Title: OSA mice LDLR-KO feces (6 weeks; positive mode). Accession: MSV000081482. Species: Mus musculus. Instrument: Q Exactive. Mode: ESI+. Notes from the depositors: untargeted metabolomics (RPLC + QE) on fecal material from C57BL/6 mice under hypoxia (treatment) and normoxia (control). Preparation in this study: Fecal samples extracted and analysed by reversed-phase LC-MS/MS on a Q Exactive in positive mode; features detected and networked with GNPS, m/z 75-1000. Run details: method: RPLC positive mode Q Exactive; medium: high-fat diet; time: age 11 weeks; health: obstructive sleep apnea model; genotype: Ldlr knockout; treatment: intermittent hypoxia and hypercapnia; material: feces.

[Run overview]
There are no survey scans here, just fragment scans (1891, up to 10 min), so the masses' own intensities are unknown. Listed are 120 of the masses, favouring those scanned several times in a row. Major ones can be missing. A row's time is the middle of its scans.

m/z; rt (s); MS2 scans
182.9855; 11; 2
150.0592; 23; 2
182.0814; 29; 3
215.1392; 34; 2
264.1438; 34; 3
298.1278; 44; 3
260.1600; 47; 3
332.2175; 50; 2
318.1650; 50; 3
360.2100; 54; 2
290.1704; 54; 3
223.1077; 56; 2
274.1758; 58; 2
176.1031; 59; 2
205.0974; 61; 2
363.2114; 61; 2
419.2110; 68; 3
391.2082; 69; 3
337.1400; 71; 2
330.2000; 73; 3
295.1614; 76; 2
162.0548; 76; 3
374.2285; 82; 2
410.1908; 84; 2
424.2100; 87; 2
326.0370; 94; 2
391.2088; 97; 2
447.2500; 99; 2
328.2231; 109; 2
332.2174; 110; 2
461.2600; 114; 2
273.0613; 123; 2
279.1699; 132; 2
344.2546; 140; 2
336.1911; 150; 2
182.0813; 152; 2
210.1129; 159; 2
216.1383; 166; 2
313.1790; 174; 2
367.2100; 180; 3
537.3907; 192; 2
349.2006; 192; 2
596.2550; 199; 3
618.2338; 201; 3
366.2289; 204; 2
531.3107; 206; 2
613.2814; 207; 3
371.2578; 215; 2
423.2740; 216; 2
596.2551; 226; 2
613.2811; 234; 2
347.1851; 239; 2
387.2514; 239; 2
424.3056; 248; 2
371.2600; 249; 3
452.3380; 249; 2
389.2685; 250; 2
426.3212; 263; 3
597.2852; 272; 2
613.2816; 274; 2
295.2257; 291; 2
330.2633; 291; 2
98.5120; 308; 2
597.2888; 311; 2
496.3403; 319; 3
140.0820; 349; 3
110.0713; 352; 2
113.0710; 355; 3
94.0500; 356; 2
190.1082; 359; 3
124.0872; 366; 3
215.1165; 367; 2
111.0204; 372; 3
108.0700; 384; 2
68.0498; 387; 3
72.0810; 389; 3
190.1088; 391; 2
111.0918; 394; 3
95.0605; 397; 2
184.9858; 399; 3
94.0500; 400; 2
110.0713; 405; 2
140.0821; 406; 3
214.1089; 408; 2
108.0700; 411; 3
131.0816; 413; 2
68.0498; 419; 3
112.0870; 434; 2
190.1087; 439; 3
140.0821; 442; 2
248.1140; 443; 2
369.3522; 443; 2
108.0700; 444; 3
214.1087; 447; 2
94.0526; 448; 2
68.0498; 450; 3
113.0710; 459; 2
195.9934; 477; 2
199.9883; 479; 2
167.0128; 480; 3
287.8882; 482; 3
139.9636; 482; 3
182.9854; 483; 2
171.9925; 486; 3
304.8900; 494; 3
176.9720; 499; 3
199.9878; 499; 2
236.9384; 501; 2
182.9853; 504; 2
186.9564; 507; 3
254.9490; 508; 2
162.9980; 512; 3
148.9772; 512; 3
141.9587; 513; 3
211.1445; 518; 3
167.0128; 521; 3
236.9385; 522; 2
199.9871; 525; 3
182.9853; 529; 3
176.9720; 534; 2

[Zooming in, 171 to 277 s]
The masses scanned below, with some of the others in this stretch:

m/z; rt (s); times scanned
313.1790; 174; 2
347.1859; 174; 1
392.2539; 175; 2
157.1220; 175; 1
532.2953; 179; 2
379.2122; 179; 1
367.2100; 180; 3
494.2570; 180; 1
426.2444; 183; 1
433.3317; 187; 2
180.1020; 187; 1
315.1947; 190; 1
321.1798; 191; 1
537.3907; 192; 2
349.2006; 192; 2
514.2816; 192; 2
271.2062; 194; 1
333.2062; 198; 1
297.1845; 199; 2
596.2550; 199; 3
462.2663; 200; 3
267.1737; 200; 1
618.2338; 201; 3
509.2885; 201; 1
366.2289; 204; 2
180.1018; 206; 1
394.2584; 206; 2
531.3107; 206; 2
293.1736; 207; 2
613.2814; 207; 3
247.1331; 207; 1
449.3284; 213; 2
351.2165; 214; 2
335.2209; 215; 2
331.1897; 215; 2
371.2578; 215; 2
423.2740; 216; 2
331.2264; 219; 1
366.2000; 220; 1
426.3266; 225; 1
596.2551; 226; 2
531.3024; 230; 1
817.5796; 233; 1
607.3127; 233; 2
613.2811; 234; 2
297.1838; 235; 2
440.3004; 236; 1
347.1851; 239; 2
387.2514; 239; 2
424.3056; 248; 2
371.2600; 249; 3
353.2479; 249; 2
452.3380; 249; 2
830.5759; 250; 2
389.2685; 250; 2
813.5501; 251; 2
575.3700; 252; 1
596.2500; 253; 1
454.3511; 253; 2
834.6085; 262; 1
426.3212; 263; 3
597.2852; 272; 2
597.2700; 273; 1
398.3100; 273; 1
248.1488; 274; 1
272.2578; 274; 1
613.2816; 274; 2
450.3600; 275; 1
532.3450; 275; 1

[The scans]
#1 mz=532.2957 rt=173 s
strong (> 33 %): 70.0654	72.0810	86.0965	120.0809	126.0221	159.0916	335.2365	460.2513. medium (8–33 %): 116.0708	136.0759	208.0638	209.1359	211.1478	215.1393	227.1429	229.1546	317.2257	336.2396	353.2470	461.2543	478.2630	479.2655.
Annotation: C26H46NO8S+; most likely C26H45NO8S as [M+H]+. No structure assigned. Class: Steroids and steroid derivatives.
Peaks: m/z 478.2630 C26H40NO5S+; m/z 460.2513 C26H38NO4S+; m/z 353.2470 C24H33O2+; m/z 335.2365 C24H31O+; m/z 317.2257 C24H29+; m/z 227.1429 C16H19O+; m/z 211.1478 C16H19+; m/z 209.1359 C13H21S+; m/z 208.0638 C7H14NO4S+; m/z 136.0759 C8H10NO+; m/z 126.0221 C2H8NO3S+; m/z 120.0809 C8H10N+; m/z 116.0708 C5H10NO2+; m/z 86.0965 C5H12N+; m/z 72.0810 C4H10N+; m/z 70.0654 C4H8N+
Chance of each structure for C26H45NO8S [M+H]+: CC(CCC(=O)NCCS(=O)(=O)O)C1CCC2(O)C3C(O)CC4CC(O)CC(O)C4(C)C3CCC12C 0.04; CC(CCC(=O)NCCS(=O)(=O)O)C1CCC2C3C(O)C(O)C4CC(O)CCC4(C)C3CC(O)C12C (in silico) 0.03; CC(CCC(=O)NCCS(=O)(=O)O)C1C(O)CC2C3C(O)C(O)C4CC(O)CCC4(C)C3CCC21C (in silico) 0.03; something else 0.90

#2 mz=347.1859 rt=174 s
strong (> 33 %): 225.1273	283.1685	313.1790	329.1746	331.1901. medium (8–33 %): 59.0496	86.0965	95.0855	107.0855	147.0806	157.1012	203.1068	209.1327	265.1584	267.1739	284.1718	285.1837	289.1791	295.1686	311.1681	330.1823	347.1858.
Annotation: Precursor ion composition C20H27O5+; no structure assigned.
Peaks: m/z 347.1858 C20H27O5+ precursor; m/z 330.1823 C20H26O4+•; m/z 329.1746 C20H25O4+; m/z 289.1791 C18H25O3+; m/z 285.1837 C19H25O2+; m/z 283.1685 C19H23O2+; m/z 267.1739 C19H23O+; m/z 265.1584 C19H21O+; m/z 225.1273 C16H17O+; m/z 209.1327 C16H17+; m/z 203.1068 C13H15O2+; m/z 157.1012 C12H13+; m/z 147.0806 C10H11O+; m/z 107.0855 C8H11+; m/z 95.0855 C7H11+; m/z 59.0496 C3H7O+

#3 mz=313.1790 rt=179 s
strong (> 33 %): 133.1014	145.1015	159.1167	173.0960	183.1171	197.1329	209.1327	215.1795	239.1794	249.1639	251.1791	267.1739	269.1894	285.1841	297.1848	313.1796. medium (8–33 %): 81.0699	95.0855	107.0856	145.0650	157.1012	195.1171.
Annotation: Formula only (level 4): ion C20H25O3+; adduct uncertain.
Peaks: m/z 313.1796 C20H25O3+ precursor; m/z 285.1841 C19H25O2+; m/z 269.1894 C19H25O+; m/z 267.1739 C19H23O+; m/z 251.1791 C19H23+; m/z 249.1639 C19H21+; m/z 239.1794 C18H23+; m/z 215.1795 C16H23+; m/z 209.1327 C16H17+; m/z 197.1329 C15H17+; m/z 195.1171 C15H15+; m/z 183.1171 C14H15+; m/z 173.0960 C12H13O+; m/z 159.1167 C12H15+; m/z 157.1012 C12H13+; m/z 145.1015 C11H13+; m/z 145.0650 C10H9O+; m/z 133.1014 C10H13+; m/z 107.0856 C8H11+; m/z 95.0855 C7H11+; m/z 81.0699 C6H9+

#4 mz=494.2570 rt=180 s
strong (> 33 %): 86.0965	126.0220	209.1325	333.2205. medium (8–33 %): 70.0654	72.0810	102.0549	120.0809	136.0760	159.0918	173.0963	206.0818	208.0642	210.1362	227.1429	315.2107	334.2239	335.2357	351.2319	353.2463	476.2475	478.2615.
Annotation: Tentative composition C26H40NO6S+.
Peaks: m/z 476.2475 C26H38NO5S+; m/z 353.2463 C24H33O2+; m/z 351.2319 C24H31O2+; m/z 335.2357 C24H31O+; m/z 333.2205 C24H29O+; m/z 315.2107 C24H27+; m/z 227.1429 C16H19O+; m/z 209.1325 C16H17+; m/z 208.0642 C7H14NO4S+; m/z 206.0818 C11H12NO3+; m/z 173.0963 C12H13O+; m/z 136.0760 C8H10NO+; m/z 126.0220 C2H8NO3S+; m/z 120.0809 C8H10N+; m/z 102.0549 C4H8NO2+; m/z 86.0965 C5H12N+; m/z 72.0810 C4H10N+; m/z 70.0654 C4H8N+

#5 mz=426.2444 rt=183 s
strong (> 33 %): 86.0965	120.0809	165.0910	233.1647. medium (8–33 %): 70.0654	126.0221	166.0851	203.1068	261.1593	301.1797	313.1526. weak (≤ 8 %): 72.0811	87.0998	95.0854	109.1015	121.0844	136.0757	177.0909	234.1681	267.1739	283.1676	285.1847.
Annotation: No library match. No confident formula. Low-mass fragments fit 120.0809 C8H10N+, 95.0854 C7H11+, 86.0965 C5H12N+, 72.0811 C4H10N+, 70.0654 C4H8N+.

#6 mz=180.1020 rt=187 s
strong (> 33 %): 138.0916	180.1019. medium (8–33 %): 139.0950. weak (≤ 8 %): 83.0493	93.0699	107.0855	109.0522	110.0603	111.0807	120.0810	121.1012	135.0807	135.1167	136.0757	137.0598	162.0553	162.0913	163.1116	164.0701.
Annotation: The ion is C10H14NO2+.
Peaks: m/z 180.1019 C10H14NO2+ precursor; m/z 138.0916 C8H12NO+; m/z 136.0757 C8H10NO+; m/z 135.0807 C9H11O+; m/z 121.1012 C9H13+; m/z 120.0810 C8H10N+; m/z 110.0603 C6H8NO+

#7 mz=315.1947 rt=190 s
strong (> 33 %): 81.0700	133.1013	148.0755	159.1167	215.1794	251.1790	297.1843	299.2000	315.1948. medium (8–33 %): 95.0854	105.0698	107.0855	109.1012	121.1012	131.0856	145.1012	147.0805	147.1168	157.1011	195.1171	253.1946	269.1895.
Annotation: The ion is C20H27O3+.
Peaks: m/z 315.1948 C20H27O3+ precursor; m/z 297.1843 C20H25O2+; m/z 269.1895 C19H25O+; m/z 253.1946 C19H25+; m/z 251.1790 C19H23+; m/z 215.1794 C16H23+; m/z 195.1171 C15H15+; m/z 159.1167 C12H15+; m/z 157.1011 C12H13+; m/z 147.1168 C11H15+; m/z 147.0805 C10H11O+; m/z 145.1012 C11H13+; m/z 133.1013 C10H13+; m/z 131.0856 C10H11+; m/z 121.1012 C9H13+; m/z 109.1012 C8H13+; m/z 107.0855 C8H11+; m/z 105.0698 C8H9+; m/z 95.0854 C7H11+; m/z 81.0700 C6H9+

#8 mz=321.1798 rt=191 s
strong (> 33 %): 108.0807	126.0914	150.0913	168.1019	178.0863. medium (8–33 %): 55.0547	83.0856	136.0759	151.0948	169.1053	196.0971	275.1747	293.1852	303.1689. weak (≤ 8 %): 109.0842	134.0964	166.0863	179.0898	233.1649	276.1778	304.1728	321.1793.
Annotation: C17H25N2O4+; most likely C17H24N2O4 as [M+H]+. No structure assigned.
Peaks: m/z 321.1793 C17H25N2O4+ precursor; m/z 303.1689 C17H23N2O3+; m/z 293.1852 C16H25N2O3+; m/z 275.1747 C16H23N2O2+; m/z 233.1649 C14H21N2O+; m/z 196.0971 C10H14NO3+; m/z 178.0863 C10H12NO2+; m/z 168.1019 C9H14NO2+; m/z 166.0863 C9H12NO2+; m/z 150.0913 C9H12NO+; m/z 136.0759 C8H10NO+; m/z 134.0964 C9H12N+; m/z 126.0914 C7H12NO+; m/z 108.0807 C7H10N+; m/z 83.0856 C6H11+; m/z 55.0547 C4H7+

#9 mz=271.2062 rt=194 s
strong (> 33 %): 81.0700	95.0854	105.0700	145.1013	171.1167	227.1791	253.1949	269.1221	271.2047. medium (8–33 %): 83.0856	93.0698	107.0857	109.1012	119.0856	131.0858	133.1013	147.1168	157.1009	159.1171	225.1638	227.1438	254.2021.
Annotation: The ion is C19H27O+.
Peaks: m/z 271.2047 C19H27O+ precursor; m/z 254.2021 C19H26+•; m/z 253.1949 C19H25+; m/z 227.1791 C17H23+; m/z 227.1438 C16H19O+; m/z 225.1638 C17H21+; m/z 171.1167 C13H15+; m/z 159.1171 C12H15+; m/z 157.1009 C12H13+; m/z 147.1168 C11H15+; m/z 145.1013 C11H13+; m/z 133.1013 C10H13+; m/z 131.0858 C10H11+; m/z 119.0856 C9H11+; m/z 109.1012 C8H13+; m/z 107.0857 C8H11+; m/z 105.0700 C8H9+; m/z 95.0854 C7H11+; m/z 93.0698 C7H9+; m/z 83.0856 C6H11+; m/z 81.0700 C6H9+

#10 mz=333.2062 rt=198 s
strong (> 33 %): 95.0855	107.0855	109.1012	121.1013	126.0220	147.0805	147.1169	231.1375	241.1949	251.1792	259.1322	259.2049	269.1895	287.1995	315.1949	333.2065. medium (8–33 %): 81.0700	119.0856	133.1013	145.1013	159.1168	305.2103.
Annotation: The ion is C20H29O4+.
Peaks: m/z 333.2065 C20H29O4+ precursor; m/z 315.1949 C20H27O3+; m/z 305.2103 C19H29O3+; m/z 287.1995 C19H27O2+; m/z 269.1895 C19H25O+; m/z 259.2049 C18H27O+; m/z 259.1322 C16H19O3+; m/z 251.1792 C19H23+; m/z 241.1949 C18H25+; m/z 231.1375 C15H19O2+; m/z 159.1168 C12H15+; m/z 147.1169 C11H15+; m/z 147.0805 C10H11O+; m/z 145.1013 C11H13+; m/z 133.1013 C10H13+; m/z 121.1013 C9H13+; m/z 119.0856 C9H11+; m/z 109.1012 C8H13+; m/z 107.0855 C8H11+; m/z 95.0855 C7H11+; m/z 81.0700 C6H9+

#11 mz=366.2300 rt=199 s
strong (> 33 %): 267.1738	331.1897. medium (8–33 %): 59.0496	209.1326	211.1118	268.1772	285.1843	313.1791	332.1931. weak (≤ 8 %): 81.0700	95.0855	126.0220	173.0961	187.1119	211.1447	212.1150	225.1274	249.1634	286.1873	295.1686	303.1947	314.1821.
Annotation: C20H32NO5+; most likely C20H28O5 as [M+NH4]+. No structure assigned. Class: Prenol lipids.
Peaks: m/z 331.1897 C20H27O4+; m/z 313.1791 C20H25O3+; m/z 285.1843 C19H25O2+; m/z 267.1738 C19H23O+; m/z 249.1634 C19H21+; m/z 187.1119 C13H15O+; m/z 173.0961 C12H13O+; m/z 59.0496 C3H7O+

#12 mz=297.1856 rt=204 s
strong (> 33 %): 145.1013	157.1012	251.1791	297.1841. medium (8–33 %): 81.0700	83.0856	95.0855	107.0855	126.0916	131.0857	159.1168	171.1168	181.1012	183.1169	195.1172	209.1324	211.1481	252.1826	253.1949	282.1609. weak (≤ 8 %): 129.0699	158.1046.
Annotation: The ion is C20H25O2+.
Peaks: m/z 297.1841 C20H25O2+ precursor; m/z 282.1609 C19H22O2+•; m/z 253.1949 C19H25+; m/z 251.1791 C19H23+; m/z 211.1481 C16H19+; m/z 209.1324 C16H17+; m/z 195.1172 C15H15+; m/z 183.1169 C14H15+; m/z 181.1012 C14H13+; m/z 171.1168 C13H15+; m/z 159.1168 C12H15+; m/z 157.1012 C12H13+; m/z 145.1013 C11H13+; m/z 131.0857 C10H11+; m/z 129.0699 C10H9+; m/z 107.0855 C8H11+; m/z 95.0855 C7H11+; m/z 83.0856 C6H11+; m/z 81.0700 C6H9+
Chance of each structure: CC(C)(O)c1ccc2c(c1)C(O)CC1C(C)(C(=O)O)CCCC21C as [M+H-2H2O]+ 0.19; C=C(C)c1ccc2c(c1)C=CC1C(C)(C(=O)O)CCCC21C as [M+H]+ 0.05; something else 0.76

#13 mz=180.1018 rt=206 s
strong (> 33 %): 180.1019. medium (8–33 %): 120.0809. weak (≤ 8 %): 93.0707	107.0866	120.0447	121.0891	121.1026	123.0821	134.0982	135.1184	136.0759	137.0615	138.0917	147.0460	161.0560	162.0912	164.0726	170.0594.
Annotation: The ion is C10H14NO2+.
Peaks: m/z 180.1019 C10H14NO2+ precursor; m/z 162.0912 C10H12NO+; m/z 138.0917 C8H12NO+; m/z 136.0759 C8H10NO+; m/z 121.0891 C8H11N+•; m/z 120.0809 C8H10N+; m/z 120.0447 C7H6NO+; m/z 107.0866 C8H11+; m/z 93.0707 C7H9+

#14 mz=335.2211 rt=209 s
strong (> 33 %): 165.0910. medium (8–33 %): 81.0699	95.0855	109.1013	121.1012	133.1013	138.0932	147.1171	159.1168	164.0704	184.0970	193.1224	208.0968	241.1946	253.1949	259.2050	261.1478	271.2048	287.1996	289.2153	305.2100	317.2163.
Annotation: The ion is C20H31O4+.
Peaks: m/z 305.2100 C19H29O3+; m/z 289.2153 C19H29O2+; m/z 287.1996 C19H27O2+; m/z 271.2048 C19H27O+; m/z 261.1478 C16H21O3+; m/z 259.2050 C18H27O+; m/z 253.1949 C19H25+; m/z 241.1946 C18H25+; m/z 193.1224 C12H17O2+; m/z 165.0910 C10H13O2+; m/z 159.1168 C12H15+; m/z 147.1171 C11H15+; m/z 133.1013 C10H13+; m/z 121.1012 C9H13+; m/z 109.1013 C8H13+; m/z 95.0855 C7H11+; m/z 81.0699 C6H9+

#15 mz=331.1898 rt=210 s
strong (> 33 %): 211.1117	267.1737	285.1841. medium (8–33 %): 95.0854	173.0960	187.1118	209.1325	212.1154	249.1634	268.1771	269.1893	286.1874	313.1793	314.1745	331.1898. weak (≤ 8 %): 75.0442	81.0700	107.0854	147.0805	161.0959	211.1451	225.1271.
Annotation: The ion is C20H27O4+. Class: Prenol lipids.
Peaks: m/z 331.1898 C20H27O4+ precursor; m/z 313.1793 C20H25O3+; m/z 285.1841 C19H25O2+; m/z 269.1893 C19H25O+; m/z 267.1737 C19H23O+; m/z 249.1634 C19H21+; m/z 225.1271 C16H17O+; m/z 211.1117 C15H15O+; m/z 209.1325 C16H17+; m/z 187.1118 C13H15O+; m/z 173.0960 C12H13O+; m/z 161.0959 C11H13O+; m/z 147.0805 C10H11O+; m/z 107.0854 C8H11+; m/z 95.0854 C7H11+; m/z 81.0700 C6H9+; m/z 75.0442 C3H7O2+

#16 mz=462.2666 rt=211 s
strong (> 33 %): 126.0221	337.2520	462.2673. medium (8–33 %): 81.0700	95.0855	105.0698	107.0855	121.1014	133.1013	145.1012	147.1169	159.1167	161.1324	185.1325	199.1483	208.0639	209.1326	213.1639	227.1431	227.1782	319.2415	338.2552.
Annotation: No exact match. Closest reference: Taurodeoxycholic acid, CC(CCC(=O)NCCS(=O)(=O)O)C1CCC2C3CCC4CC(O)CCC4(C)C3CC(O)C12C ([M+H-2H2O]+ 464.2829), shifted by -2.0157 (-H2). Ion formula C26H40NO4S+. The link is tentative.
Peaks: m/z 462.2673 C26H40NO4S+ precursor; m/z 337.2520 C24H33O+; m/z 319.2415 C24H31+; m/z 227.1782 C17H23+; m/z 227.1431 C16H19O+; m/z 213.1639 C16H21+; m/z 209.1326 C16H17+; m/z 208.0639 C7H14NO4S+; m/z 199.1483 C15H19+; m/z 185.1325 C14H17+; m/z 161.1324 C12H17+; m/z 159.1167 C12H15+; m/z 147.1169 C11H15+; m/z 145.1012 C11H13+; m/z 133.1013 C10H13+; m/z 126.0221 C2H8NO3S+; m/z 121.1014 C9H13+; m/z 107.0855 C8H11+; m/z 105.0698 C8H9+

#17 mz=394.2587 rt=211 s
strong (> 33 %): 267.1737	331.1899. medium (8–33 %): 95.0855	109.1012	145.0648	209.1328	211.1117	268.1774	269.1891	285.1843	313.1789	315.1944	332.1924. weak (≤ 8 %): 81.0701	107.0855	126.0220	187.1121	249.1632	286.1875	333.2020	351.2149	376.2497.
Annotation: The ion is C22H36NO5+. Class: Prenol lipids.
Peaks: m/z 376.2497 C22H34NO4+; m/z 351.2149 C20H31O5+; m/z 331.1899 C20H27O4+; m/z 315.1944 C20H27O3+; m/z 313.1789 C20H25O3+; m/z 285.1843 C19H25O2+; m/z 269.1891 C19H25O+; m/z 267.1737 C19H23O+; m/z 249.1632 C19H21+; m/z 211.1117 C15H15O+; m/z 209.1328 C16H17+; m/z 187.1121 C13H15O+; m/z 145.0648 C10H9O+; m/z 109.1012 C8H13+; m/z 107.0855 C8H11+; m/z 95.0855 C7H11+; m/z 81.0701 C6H9+

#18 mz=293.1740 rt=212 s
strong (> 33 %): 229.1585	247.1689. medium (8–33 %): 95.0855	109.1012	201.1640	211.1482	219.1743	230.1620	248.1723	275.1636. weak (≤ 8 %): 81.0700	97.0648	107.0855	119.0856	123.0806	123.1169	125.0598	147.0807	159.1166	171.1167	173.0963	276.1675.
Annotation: Level 3: related to the [M+H]+ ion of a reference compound, CC(C(=O)O)=C1CCC2(C)CCC(O)C(C)C2C1=O, with +C2H2 (+26.0157 Da). So [M+H]+ of C17H24O4. Reads as C2H2 more (two carbons and a double bond). Treat the relationship as a lead only.
Peaks: m/z 275.1636 C17H23O3+; m/z 247.1689 C16H23O2+; m/z 229.1585 C16H21O+; m/z 219.1743 C15H23O+; m/z 211.1482 C16H19+; m/z 201.1640 C15H21+; m/z 173.0963 C12H13O+; m/z 171.1167 C13H15+; m/z 159.1166 C12H15+; m/z 147.0807 C10H11O+; m/z 123.0806 C8H11O+; m/z 119.0856 C9H11+; m/z 109.1012 C8H13+; m/z 107.0855 C8H11+; m/z 97.0648 C6H9O+; m/z 95.0855 C7H11+; m/z 81.0700 C6H9+

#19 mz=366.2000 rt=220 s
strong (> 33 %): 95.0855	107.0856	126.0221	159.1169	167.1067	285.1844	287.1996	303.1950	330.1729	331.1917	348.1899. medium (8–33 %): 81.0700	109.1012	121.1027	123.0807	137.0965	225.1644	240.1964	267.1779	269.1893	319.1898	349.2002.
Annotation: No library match. No confident formula. Neutral losses: H2O to 348.1899. Low-mass fragments fit 159.1169 C12H15+, 137.0965 C9H13O+, 123.0807 C8H11O+, 109.1012 C8H13+, 107.0856 C8H11+, 95.0855 C7H11+, 81.0700 C6H9+.

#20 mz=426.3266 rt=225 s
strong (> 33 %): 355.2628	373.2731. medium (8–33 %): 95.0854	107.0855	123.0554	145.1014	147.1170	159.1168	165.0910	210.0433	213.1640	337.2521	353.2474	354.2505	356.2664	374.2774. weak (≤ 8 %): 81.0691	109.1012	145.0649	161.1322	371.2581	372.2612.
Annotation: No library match. No confident formula. Low-mass fragments fit 161.1322 C12H17+, 159.1168 C12H15+, 147.1170 C11H15+, 145.1014 C11H13+, 109.1012 C8H13+, 107.0855 C8H11+, 95.0854 C7H11+, 81.0691 C6H9+.

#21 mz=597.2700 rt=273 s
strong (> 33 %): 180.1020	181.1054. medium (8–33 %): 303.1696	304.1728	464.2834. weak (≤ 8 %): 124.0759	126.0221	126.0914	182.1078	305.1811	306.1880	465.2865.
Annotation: Tentative composition C28H46NaO10S+. This ion alone may not settle the call. Some main peaks are unassigned, so the spectrum may be mixed.

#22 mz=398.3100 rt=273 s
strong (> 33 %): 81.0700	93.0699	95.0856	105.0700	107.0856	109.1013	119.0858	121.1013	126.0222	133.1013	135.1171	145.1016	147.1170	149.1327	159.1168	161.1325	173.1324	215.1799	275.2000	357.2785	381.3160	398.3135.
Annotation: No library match. No confident formula. Low-mass fragments fit 173.1324 C13H17+, 161.1325 C12H17+, 159.1168 C12H15+, 149.1327 C11H17+, 147.1170 C11H15+, 145.1016 C11H13+, 135.1171 C10H15+, 133.1013 C10H13+, 121.1013 C9H13+, 119.0858 C9H11+, 109.1013 C8H13+, 107.0856 C8H11+, 105.0700 C8H9+, 95.0856 C7H11+, 93.0699 C7H9+, 81.0700 C6H9+.

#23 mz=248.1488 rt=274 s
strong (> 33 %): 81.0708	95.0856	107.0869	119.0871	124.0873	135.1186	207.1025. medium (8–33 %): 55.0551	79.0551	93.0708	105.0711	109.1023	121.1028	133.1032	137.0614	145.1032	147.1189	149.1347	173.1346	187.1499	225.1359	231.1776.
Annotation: Tentative composition C11H22NO5+. The call may need more than this one scan.

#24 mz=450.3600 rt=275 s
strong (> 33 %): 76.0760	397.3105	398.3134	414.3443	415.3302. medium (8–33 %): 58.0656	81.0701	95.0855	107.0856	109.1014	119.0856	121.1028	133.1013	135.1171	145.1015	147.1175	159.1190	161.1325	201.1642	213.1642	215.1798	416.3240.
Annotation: Tentative composition C27H48NO4+. This scan alone may not settle the call.
Peaks: m/z 397.3105 C27H41O2+; m/z 215.1798 C16H23+; m/z 213.1642 C16H21+; m/z 201.1642 C15H21+; m/z 161.1325 C12H17+; m/z 147.1175 C11H15+; m/z 145.1015 C11H13+; m/z 135.1171 C10H15+; m/z 133.1013 C10H13+; m/z 119.0856 C9H11+; m/z 109.1014 C8H13+; m/z 107.0856 C8H11+; m/z 95.0855 C7H11+; m/z 81.0701 C6H9+

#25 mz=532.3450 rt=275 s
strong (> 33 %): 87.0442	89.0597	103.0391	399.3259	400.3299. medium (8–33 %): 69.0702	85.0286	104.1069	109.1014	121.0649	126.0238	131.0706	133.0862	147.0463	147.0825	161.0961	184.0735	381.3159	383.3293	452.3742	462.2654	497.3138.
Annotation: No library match. No confident formula. Low-mass fragments fit 133.0862 C6H13O3+, 131.0706 C6H11O3+, 109.1014 C8H13+, 104.1069 C5H14NO+, 103.0391 C4H7O3+, 89.0597 C4H9O2+, 87.0442 C4H7O2+, 85.0286 C4H5O2+, 69.0702 C5H9+.

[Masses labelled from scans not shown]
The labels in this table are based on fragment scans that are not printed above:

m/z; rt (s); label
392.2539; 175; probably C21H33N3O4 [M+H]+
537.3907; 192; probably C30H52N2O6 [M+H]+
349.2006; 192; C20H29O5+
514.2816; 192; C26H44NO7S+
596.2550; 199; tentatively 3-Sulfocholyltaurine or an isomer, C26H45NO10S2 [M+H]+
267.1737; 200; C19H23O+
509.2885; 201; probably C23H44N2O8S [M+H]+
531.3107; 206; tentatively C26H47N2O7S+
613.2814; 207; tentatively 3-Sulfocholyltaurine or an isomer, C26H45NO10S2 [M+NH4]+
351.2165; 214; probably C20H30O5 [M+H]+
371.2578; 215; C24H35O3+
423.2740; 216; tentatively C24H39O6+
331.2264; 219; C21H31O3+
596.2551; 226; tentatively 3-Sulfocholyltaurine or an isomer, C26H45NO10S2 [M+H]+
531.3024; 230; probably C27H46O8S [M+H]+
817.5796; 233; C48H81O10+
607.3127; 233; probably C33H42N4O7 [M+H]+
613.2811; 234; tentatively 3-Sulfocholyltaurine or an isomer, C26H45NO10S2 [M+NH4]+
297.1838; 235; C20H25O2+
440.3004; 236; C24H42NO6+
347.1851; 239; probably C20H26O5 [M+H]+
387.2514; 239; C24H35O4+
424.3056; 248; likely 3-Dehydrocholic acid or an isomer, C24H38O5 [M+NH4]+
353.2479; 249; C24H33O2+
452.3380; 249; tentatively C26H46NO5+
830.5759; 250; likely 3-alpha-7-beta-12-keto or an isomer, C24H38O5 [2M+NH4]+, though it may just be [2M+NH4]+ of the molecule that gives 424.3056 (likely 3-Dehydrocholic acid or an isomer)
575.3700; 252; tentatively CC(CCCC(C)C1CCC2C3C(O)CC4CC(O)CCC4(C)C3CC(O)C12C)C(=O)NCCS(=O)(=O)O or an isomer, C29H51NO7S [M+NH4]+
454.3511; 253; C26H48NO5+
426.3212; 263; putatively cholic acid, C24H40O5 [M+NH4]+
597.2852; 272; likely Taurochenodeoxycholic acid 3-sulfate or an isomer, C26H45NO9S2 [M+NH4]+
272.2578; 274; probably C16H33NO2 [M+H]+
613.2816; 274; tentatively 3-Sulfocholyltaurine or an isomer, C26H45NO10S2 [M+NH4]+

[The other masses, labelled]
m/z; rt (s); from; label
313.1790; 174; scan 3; C20H25O3+
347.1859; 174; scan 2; C20H27O5+
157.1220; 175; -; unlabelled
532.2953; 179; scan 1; probably C26H45NO8S [M+H]+
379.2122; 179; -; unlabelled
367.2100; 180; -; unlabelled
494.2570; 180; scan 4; tentatively C26H40NO6S+
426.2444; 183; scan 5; unlabelled
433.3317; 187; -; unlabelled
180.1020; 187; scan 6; C10H14NO2+
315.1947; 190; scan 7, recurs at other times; C20H27O3+ (perhaps background, or a peak's tail)
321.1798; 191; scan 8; probably C17H24N2O4 [M+H]+
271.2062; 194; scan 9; C19H27O+
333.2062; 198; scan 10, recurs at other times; C20H29O4+ (perhaps background, or a peak's tail)
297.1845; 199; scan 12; C20H25O2+
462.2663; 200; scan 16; C26H40NO4S+
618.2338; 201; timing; probably [M+Na]+ of the molecule that gives 596.2550 (tentatively 3-Sulfocholyltaurine or an isomer)
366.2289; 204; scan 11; probably C20H28O5 [M+NH4]+
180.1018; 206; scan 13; C10H14NO2+
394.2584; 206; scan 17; C22H36NO5+
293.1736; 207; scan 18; probably C17H24O4 [M+H]+
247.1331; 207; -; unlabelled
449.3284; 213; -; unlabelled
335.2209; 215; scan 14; C20H31O4+
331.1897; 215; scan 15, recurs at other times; C20H27O4+ (perhaps background, or a peak's tail)
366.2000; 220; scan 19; unlabelled
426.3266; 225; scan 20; unlabelled
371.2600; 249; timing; probably [M+H-2H2O]+ of the molecule that gives 424.3056 (likely 3-Dehydrocholic acid or an isomer)
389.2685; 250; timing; probably [M+H-H2O]+ of the molecule that gives 424.3056 (likely 3-Dehydrocholic acid or an isomer)
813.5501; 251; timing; probably [2M+H]+ of the molecule that gives 424.3056 (likely 3-Dehydrocholic acid or an isomer)
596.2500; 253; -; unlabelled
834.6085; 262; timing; probably [2M+NH4]+ of the molecule that gives 426.3212 (putatively cholic acid)
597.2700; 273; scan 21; tentatively C28H46NaO10S+ (the spectrum may be mixed)
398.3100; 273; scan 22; unlabelled
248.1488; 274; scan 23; tentatively C11H22NO5+
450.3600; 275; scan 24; tentatively C27H48NO4+
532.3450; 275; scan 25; unlabelled

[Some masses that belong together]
- At 199 s, 2 masses probably come from one molecule, tentatively 3-Sulfocholyltaurine or an isomer (C26H45NO10S2): 596.2550 [M+H]+ and 618.2338 [M+Na]+.
- At 248 s, 4 masses probably come from one molecule, likely 3-Dehydrocholic acid or an isomer (C24H38O5): 424.3056 [M+NH4]+, 389.2685 [M+H-H2O]+, 371.2600 [M+H-2H2O]+ and 813.5501 [2M+H]+.
- At 263 s, 2 masses probably come from one molecule, putatively cholic acid (C24H40O5): 426.3212 [M+NH4]+ and 834.6085 [2M+NH4]+.